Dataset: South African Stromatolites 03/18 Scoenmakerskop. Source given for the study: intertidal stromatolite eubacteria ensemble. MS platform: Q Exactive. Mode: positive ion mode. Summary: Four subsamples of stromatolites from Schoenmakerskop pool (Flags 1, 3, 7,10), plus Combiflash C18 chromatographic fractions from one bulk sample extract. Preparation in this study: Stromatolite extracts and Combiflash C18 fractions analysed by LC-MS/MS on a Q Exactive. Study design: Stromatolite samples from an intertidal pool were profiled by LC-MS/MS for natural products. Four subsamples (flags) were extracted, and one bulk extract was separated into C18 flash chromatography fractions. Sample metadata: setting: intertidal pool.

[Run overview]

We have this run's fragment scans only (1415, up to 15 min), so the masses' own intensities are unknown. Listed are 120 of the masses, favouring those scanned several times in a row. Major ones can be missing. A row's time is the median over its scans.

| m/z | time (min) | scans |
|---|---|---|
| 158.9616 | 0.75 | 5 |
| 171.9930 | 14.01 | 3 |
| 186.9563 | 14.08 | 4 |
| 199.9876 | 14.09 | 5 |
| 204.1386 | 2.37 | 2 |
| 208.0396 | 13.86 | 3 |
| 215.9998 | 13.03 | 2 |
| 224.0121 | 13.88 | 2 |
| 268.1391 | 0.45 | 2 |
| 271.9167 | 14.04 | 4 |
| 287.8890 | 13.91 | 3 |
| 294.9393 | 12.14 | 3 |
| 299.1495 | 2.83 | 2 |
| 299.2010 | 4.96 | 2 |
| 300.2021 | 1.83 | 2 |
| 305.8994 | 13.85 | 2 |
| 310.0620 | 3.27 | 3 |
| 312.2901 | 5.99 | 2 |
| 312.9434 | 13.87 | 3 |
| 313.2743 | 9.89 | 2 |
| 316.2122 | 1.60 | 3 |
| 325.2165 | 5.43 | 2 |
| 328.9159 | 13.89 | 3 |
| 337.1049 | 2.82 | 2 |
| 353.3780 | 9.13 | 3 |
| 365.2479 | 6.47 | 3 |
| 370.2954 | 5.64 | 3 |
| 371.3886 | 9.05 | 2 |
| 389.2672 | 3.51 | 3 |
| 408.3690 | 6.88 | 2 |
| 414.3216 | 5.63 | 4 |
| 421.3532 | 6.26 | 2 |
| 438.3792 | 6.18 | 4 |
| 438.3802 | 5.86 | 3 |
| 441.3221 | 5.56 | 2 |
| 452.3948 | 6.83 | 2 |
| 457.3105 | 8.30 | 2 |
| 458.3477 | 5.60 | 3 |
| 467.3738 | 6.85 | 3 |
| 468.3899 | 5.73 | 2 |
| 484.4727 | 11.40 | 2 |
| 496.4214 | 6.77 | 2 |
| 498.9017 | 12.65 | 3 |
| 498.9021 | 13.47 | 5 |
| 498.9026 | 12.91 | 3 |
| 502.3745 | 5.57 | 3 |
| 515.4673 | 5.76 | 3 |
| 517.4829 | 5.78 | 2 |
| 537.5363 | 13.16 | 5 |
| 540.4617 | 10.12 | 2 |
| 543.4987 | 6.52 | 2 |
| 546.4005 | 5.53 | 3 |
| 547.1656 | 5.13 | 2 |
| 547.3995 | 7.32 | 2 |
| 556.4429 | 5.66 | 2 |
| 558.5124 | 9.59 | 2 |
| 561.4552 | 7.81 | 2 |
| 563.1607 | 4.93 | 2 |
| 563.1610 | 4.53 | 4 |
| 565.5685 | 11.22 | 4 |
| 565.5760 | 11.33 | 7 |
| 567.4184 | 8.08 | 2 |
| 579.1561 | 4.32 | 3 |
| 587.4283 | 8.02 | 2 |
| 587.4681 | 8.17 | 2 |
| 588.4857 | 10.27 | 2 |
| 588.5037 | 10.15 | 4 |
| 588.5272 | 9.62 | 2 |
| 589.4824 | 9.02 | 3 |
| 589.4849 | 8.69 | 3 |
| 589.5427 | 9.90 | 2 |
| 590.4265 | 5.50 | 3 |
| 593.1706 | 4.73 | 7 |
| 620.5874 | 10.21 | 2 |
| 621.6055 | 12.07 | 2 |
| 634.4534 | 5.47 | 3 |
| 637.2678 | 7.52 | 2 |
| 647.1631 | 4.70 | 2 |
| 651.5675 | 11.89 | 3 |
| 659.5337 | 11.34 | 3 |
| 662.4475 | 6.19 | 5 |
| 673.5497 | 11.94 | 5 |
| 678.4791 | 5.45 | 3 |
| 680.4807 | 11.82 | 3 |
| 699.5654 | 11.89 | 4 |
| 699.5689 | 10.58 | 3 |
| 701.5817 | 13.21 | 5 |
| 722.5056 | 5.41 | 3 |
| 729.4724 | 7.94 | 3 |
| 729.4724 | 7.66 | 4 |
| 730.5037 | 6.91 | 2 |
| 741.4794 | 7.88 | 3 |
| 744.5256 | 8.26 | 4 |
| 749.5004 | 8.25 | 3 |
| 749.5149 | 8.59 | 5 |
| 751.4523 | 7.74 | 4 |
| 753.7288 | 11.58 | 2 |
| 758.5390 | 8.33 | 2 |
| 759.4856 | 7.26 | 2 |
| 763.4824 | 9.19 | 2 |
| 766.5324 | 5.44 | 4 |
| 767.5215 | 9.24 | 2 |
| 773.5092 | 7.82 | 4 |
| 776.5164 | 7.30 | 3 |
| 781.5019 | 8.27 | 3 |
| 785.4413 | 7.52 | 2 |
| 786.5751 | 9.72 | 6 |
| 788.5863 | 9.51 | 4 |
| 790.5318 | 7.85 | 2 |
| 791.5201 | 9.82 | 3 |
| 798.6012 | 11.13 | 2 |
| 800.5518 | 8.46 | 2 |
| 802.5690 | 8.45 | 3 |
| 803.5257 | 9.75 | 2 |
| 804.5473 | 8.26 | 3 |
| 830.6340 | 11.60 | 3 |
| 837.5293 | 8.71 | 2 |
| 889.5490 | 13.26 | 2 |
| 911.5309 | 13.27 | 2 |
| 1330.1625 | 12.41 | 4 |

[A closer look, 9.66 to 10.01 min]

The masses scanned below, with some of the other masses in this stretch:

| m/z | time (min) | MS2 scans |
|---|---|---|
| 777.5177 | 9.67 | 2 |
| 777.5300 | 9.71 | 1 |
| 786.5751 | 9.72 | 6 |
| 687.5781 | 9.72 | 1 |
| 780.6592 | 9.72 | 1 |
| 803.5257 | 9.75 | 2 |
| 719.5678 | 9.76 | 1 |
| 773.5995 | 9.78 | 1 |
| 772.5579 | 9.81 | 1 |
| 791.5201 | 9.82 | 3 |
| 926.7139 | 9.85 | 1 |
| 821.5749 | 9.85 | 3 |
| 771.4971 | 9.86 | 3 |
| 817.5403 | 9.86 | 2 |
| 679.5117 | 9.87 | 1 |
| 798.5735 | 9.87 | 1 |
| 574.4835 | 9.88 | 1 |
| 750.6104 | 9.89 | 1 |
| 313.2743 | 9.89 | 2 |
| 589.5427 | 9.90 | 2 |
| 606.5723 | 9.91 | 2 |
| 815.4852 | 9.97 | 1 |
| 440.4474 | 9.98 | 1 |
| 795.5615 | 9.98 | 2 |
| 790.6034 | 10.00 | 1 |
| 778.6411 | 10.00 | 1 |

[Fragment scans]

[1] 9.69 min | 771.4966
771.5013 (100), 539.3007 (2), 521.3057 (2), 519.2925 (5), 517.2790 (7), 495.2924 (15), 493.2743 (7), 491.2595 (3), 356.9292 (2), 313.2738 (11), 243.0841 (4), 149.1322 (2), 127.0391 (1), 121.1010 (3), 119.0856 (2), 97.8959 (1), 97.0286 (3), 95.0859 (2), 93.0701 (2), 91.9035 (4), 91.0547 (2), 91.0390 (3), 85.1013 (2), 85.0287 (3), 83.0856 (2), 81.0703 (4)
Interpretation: Small ions: 149.1322 C11H17+, 127.0391 C6H7O3+, 121.1010 C9H13+, 119.0856 C9H11+, 97.0286 C5H5O2+, 95.0859 C7H11+, 93.0701 C7H9+, 91.0547 C7H7+, 91.0390 C3H7O3+, 85.1013 C6H13+, 85.0287 C4H5O2+, 83.0856 C6H11+, 81.0703 C6H9+. Formula: undetermined. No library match.

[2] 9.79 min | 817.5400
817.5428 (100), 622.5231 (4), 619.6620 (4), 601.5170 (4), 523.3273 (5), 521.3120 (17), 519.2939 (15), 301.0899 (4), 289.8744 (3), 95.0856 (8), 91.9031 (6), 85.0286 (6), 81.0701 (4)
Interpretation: Small ions: 95.0856 C7H11+, 85.0286 C4H5O2+, 81.0701 C6H9+. Formula: undetermined. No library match.

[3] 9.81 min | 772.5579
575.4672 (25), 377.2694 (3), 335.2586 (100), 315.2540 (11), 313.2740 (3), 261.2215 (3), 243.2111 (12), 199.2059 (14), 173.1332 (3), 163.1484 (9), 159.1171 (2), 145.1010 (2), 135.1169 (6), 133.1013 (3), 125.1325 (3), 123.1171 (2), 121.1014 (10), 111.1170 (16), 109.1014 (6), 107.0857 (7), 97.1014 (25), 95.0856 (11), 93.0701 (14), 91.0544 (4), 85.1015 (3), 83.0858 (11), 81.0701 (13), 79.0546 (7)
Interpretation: Small ions: 163.1484 C12H19+, 135.1169 C10H15+, 121.1014 C9H13+, 111.1170 C8H15+, 109.1014 C8H13+, 107.0857 C8H11+, 97.1014 C7H13+, 95.0856 C7H11+, 93.0701 C7H9+, 83.0858 C6H11+, 81.0701 C6H9+, 79.0546 C6H7+. Formula: undetermined. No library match.

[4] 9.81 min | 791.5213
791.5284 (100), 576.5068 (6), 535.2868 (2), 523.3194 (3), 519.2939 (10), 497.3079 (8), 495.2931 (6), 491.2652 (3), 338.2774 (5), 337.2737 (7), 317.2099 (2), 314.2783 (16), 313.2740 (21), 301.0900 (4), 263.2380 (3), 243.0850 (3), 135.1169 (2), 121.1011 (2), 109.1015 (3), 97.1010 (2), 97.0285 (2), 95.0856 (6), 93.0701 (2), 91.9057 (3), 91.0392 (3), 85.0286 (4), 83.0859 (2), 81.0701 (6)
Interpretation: Small ions: 135.1169 C10H15+, 121.1011 C9H13+, 109.1015 C8H13+, 97.1010 C7H13+, 97.0285 C5H5O2+, 95.0856 C7H11+, 93.0701 C7H9+, 91.0392 C3H7O3+, 85.0286 C4H5O2+, 83.0859 C6H11+, 81.0701 C6H9+. Formula: undetermined. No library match.

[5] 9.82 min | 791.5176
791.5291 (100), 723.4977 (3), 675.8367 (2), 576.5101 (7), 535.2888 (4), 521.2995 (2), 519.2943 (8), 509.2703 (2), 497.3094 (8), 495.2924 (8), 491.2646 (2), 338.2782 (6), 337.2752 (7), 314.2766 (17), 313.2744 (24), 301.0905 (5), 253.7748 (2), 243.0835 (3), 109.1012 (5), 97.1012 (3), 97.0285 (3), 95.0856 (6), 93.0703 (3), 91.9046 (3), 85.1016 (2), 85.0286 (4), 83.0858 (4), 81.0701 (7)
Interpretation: Small ions: 109.1012 C8H13+, 97.1012 C7H13+, 97.0285 C5H5O2+, 95.0856 C7H11+, 93.0703 C7H9+, 85.1016 C6H13+, 85.0286 C4H5O2+, 83.0858 C6H11+, 81.0701 C6H9+. Formula: undetermined. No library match.

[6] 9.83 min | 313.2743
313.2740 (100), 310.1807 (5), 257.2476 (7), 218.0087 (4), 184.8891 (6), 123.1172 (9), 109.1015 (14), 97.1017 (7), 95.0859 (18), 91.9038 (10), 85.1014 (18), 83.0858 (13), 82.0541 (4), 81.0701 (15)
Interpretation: Probably MG 16:0, C19H38O4, as [M+H-H2O]+. Confidence 0.80.
Peaks:
- m/z 313.2740 C19H37O3+ precursor
- m/z 257.2476 C16H33O2+ (C3H4O lost)
- m/z 123.1172 C9H15+
- m/z 109.1015 C8H13+
- m/z 97.1017 C7H13+
- m/z 95.0859 C7H11+
- m/z 85.1014 C6H13+
- m/z 83.0858 C6H11+
- m/z 81.0701 C6H9+

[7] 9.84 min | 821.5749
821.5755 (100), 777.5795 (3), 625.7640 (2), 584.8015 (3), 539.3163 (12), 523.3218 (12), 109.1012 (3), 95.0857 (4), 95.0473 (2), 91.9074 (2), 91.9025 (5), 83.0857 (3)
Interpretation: Small ions: 109.1012 C8H13+, 95.0857 C7H11+, 83.0857 C6H11+. Formula: undetermined. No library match.

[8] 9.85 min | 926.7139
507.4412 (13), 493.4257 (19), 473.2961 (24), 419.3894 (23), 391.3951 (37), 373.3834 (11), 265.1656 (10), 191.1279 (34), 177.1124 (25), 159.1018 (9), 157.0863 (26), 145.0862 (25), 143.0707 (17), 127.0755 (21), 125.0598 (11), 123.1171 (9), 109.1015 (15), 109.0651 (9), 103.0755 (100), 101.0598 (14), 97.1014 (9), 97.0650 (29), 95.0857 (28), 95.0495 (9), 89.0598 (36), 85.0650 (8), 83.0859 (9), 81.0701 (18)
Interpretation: Small ions: 159.1018 C8H15O3+, 157.0863 C8H13O3+, 145.0862 C7H13O3+, 143.0707 C7H11O3+, 127.0755 C7H11O2+, 125.0598 C7H9O2+, 123.1171 C9H15+, 109.1015 C8H13+, 109.0651 C7H9O+, 103.0755 C5H11O2+, 101.0598 C5H9O2+, 97.1014 C7H13+, 97.0650 C6H9O+, 95.0857 C7H11+, 95.0495 C6H7O+, 89.0598 C4H9O2+, 85.0650 C5H9O+, 83.0859 C6H11+, 81.0701 C6H9+. Possible markers: 89.0598 (polyethylene glycol unit). Formula: undetermined. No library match.

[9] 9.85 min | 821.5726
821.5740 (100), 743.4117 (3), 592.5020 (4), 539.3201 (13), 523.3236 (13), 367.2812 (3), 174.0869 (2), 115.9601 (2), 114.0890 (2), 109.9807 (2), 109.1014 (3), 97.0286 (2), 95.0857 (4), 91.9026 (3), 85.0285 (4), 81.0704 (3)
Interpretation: Small ions: 109.1014 C8H13+, 97.0286 C5H5O2+, 95.0857 C7H11+, 85.0285 C4H5O2+, 81.0704 C6H9+. Formula: undetermined. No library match.

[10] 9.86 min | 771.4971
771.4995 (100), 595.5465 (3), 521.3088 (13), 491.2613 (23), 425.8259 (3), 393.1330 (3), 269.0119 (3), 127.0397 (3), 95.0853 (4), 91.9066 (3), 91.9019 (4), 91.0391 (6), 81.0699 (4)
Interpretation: Small ions: 127.0397 C6H7O3+, 95.0853 C7H11+, 91.0391 C3H7O3+, 81.0699 C6H9+. Formula: undetermined. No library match.

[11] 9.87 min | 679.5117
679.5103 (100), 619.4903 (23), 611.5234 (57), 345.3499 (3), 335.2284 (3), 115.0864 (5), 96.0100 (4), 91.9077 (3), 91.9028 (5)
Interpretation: Tentative composition C36H73NO8P+. What was isolated is the M+1 isotope of that ion.

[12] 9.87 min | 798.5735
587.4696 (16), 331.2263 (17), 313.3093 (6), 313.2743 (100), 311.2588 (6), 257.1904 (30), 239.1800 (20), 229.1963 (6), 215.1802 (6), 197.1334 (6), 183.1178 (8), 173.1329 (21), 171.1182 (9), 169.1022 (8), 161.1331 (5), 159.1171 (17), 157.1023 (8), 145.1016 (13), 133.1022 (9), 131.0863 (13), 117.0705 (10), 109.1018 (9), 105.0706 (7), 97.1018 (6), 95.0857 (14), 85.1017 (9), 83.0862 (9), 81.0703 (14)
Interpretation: Tentative composition C44H80NO11+. Confidence 0.58.
Peaks:
- m/z 587.4696 C37H63O5+
- m/z 331.2263 C21H31O3+
- m/z 313.2743 C19H37O3+
- m/z 311.2588 C19H35O3+
- m/z 257.1904 C18H25O+
- m/z 239.1800 C18H23+
- m/z 229.1963 C17H25+
- m/z 215.1802 C16H23+
- m/z 197.1334 C15H17+
- m/z 183.1178 C14H15+
- m/z 173.1329 C13H17+
- m/z 169.1022 C13H13+
- m/z 161.1331 C12H17+
- m/z 159.1171 C12H15+
- m/z 157.1023 C12H13+
- m/z 145.1016 C11H13+
- m/z 133.1022 C10H13+
- m/z 131.0863 C10H11+
- m/z 117.0705 C9H9+
- m/z 109.1018 C8H13+
- m/z 105.0706 C8H9+
- m/z 97.1018 C7H13+
- m/z 95.0857 C7H11+
- m/z 85.1017 C6H13+
- m/z 83.0862 C6H11+
- m/z 81.0703 C6H9+
Structure candidates for C44H76O11 [M+NH4]+, most likely first:
- 0.14 neomaclafungin A, CCC1C=CC=CCCC(O)C(C)C(O)CC(OC)CC(O)C(C)C(O)C(C)C=CC(=O)OC2CC3(CCC(C)C(CC(C)O)O3)OC(CC1)C2CCCO
- 0.86 other

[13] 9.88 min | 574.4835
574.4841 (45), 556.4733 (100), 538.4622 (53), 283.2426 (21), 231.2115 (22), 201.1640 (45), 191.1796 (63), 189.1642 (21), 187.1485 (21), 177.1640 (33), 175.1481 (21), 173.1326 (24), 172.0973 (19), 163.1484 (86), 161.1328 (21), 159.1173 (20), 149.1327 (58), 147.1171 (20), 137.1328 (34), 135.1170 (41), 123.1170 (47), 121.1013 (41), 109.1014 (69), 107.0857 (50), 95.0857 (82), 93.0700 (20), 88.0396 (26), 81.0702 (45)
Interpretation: C36H64NO4+; most likely C36H63NO4 as [M+H]+. No structure assigned. Confidence 0.99. Likely class: Prenol lipids.
Peaks:
- m/z 574.4841 C36H64NO4+ precursor
- m/z 556.4733 C36H62NO3+ (H2O lost)
- m/z 538.4622 C36H60NO2+ (2 H2O lost)
- m/z 283.2426 C21H31+
- m/z 231.2115 C17H27+
- m/z 201.1640 C15H21+
- m/z 191.1796 C14H23+
- m/z 189.1642 C14H21+
- m/z 187.1485 C14H19+
- m/z 177.1640 C13H21+
- m/z 175.1481 C13H19+
- m/z 173.1326 C13H17+
- m/z 172.0973 C8H14NO3+
- m/z 163.1484 C12H19+
- m/z 161.1328 C12H17+
- m/z 159.1173 C12H15+
- m/z 149.1327 C11H17+
- m/z 147.1171 C11H15+
- m/z 137.1328 C10H17+
- m/z 135.1170 C10H15+
- m/z 123.1170 C9H15+
- m/z 121.1013 C9H13+
- m/z 109.1014 C8H13+
- m/z 107.0857 C8H11+
- m/z 95.0857 C7H11+
- m/z 93.0700 C7H9+
- m/z 88.0396 C3H6NO2+
- m/z 81.0702 C6H9+

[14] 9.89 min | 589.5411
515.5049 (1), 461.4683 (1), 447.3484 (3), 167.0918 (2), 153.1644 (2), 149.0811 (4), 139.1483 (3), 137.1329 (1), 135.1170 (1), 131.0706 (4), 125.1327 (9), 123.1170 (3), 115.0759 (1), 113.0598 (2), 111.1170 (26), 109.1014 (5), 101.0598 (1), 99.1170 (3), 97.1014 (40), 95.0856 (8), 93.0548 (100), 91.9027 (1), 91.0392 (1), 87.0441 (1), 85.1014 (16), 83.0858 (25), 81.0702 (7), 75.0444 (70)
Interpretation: Candidate ion formulas, none certain: C35H73O6+, score 0.74. Top candidate: [M+H]+ of C35H72O6. Under C35H73O6+: fragments: 149.0811 C6H13O4+, 131.0706 C6H11O3+, 125.1327 C9H17+, 111.1170 C8H15+, 109.1014 C8H13+, 97.1014 C7H13+, 95.0856 C7H11+, 93.0548 C3H9O3+, 85.1014 C6H13+, 83.0858 C6H11+, 81.0702 C6H9+, 75.0444 C3H7O2+. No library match.

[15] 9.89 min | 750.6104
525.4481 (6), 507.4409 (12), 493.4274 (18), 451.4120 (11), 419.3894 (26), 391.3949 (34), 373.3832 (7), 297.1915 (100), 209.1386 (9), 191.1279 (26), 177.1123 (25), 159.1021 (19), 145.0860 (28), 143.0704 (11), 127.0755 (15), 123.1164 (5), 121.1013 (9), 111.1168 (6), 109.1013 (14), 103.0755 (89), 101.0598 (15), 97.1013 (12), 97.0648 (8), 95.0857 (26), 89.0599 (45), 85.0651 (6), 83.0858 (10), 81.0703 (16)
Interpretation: C41H84NO10+; most likely C41H80O10 as [M+NH4]+. No structure assigned. Confidence 0.81.
Peaks:
- m/z 391.3949 C27H51O+
- m/z 373.3832 C27H49+
- m/z 297.1915 C13H29O7+
- m/z 209.1386 C9H21O5+
- m/z 191.1279 C9H19O4+
- m/z 159.1021 C8H15O3+
- m/z 145.0860 C7H13O3+
- m/z 143.0704 C7H11O3+
- m/z 127.0755 C7H11O2+
- m/z 123.1164 C9H15+
- m/z 121.1013 C9H13+
- m/z 111.1168 C8H15+
- m/z 109.1013 C8H13+
- m/z 103.0755 C5H11O2+
- m/z 101.0598 C5H9O2+
- m/z 97.1013 C7H13+
- m/z 97.0648 C6H9O+
- m/z 95.0857 C7H11+
- m/z 85.0651 C5H9O+
- m/z 83.0858 C6H11+
- m/z 81.0703 C6H9+

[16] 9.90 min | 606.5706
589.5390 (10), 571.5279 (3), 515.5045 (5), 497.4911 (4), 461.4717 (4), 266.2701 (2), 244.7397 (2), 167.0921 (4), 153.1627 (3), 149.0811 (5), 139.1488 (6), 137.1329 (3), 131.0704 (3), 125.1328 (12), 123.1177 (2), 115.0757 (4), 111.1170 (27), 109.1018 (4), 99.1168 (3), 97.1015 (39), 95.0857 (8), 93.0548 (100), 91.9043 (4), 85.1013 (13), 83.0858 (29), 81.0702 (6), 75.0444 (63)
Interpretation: Small ions: 139.1488 C10H19+, 125.1328 C9H17+, 111.1170 C8H15+, 97.1015 C7H13+, 95.0857 C7H11+, 93.0548 C3H9O3+, 85.1013 C6H13+, 83.0858 C6H11+, 81.0702 C6H9+, 75.0444 C3H7O2+. Formula: undetermined. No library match.

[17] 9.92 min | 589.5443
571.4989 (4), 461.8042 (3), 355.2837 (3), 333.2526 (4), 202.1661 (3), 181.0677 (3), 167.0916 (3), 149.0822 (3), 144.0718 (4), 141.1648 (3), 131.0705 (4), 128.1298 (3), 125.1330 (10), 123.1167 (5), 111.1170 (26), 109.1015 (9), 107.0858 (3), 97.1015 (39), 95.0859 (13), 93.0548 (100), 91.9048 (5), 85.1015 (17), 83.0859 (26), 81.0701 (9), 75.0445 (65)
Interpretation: Small ions: 125.1330 C9H17+, 123.1167 C9H15+, 111.1170 C8H15+, 109.1015 C8H13+, 97.1015 C7H13+, 95.0859 C7H11+, 93.0548 C3H9O3+, 85.1015 C6H13+, 83.0859 C6H11+, 81.0701 C6H9+, 75.0445 C3H7O2+. Formula: undetermined. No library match.

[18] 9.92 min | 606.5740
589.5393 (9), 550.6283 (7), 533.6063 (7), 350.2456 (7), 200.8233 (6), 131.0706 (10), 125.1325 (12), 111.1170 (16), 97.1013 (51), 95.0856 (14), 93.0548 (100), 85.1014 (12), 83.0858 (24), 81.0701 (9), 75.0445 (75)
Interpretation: Small ions: 131.0706 C6H11O3+, 125.1325 C9H17+, 111.1170 C8H15+, 97.1013 C7H13+, 95.0856 C7H11+, 93.0548 C3H9O3+, 85.1014 C6H13+, 83.0858 C6H11+, 81.0701 C6H9+, 75.0445 C3H7O2+. Formula: undetermined. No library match.

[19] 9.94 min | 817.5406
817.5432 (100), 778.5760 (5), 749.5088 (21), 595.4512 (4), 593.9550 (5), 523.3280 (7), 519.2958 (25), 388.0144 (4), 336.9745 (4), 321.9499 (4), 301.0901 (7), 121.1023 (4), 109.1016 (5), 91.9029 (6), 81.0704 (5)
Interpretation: Small ions: 109.1016 C8H13+, 81.0704 C6H9+. Formula: undetermined. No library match.

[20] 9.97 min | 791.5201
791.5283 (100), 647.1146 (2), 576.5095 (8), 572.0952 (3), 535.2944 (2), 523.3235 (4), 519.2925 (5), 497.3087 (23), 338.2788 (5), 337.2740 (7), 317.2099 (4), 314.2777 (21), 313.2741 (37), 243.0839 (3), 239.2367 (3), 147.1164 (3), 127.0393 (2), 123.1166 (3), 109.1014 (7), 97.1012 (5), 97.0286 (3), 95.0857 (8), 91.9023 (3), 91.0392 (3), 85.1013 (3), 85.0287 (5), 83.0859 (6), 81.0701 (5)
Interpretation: Small ions: 127.0393 C6H7O3+, 123.1166 C9H15+, 109.1014 C8H13+, 97.1012 C7H13+, 97.0286 C5H5O2+, 95.0857 C7H11+, 91.0392 C3H7O3+, 85.1013 C6H13+, 85.0287 C4H5O2+, 83.0859 C6H11+, 81.0701 C6H9+. Formula: undetermined. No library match.

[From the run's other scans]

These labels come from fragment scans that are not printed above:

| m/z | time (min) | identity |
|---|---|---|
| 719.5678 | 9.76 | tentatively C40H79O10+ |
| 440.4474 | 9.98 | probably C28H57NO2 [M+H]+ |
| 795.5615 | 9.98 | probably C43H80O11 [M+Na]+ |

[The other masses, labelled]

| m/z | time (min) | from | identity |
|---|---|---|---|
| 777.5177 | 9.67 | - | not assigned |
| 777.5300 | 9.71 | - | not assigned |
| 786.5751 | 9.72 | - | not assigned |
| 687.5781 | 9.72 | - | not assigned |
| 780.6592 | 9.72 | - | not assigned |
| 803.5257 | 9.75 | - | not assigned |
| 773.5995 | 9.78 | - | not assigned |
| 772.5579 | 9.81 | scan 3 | not assigned |
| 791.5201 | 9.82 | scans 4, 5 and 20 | not assigned |
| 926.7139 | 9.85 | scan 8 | not assigned |
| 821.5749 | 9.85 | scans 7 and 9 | not assigned |
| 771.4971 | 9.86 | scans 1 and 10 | not assigned |
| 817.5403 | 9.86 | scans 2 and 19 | not assigned |
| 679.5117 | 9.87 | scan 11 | perhaps an isotope peak of C36H73NO8P+ |
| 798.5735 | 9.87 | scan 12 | tentatively C44H80NO11+ |
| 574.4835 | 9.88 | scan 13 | probably C36H63NO4 [M+H]+ |
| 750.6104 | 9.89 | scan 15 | probably C41H80O10 [M+NH4]+ |
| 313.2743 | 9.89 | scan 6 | likely MG 16:0, C19H38O4 [M+H-H2O]+ |
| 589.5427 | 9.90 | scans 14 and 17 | not assigned |
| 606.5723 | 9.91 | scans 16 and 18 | not assigned |
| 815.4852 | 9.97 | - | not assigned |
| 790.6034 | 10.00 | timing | probably [M+NH4]+ of the molecule that gives 795.5615 (C43H80O11) |
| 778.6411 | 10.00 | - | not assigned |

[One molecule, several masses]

- At 9.98 min, 2 masses probably come from one molecule, C43H80O11: 795.5615 [M+Na]+ and 790.6034 [M+NH4]+.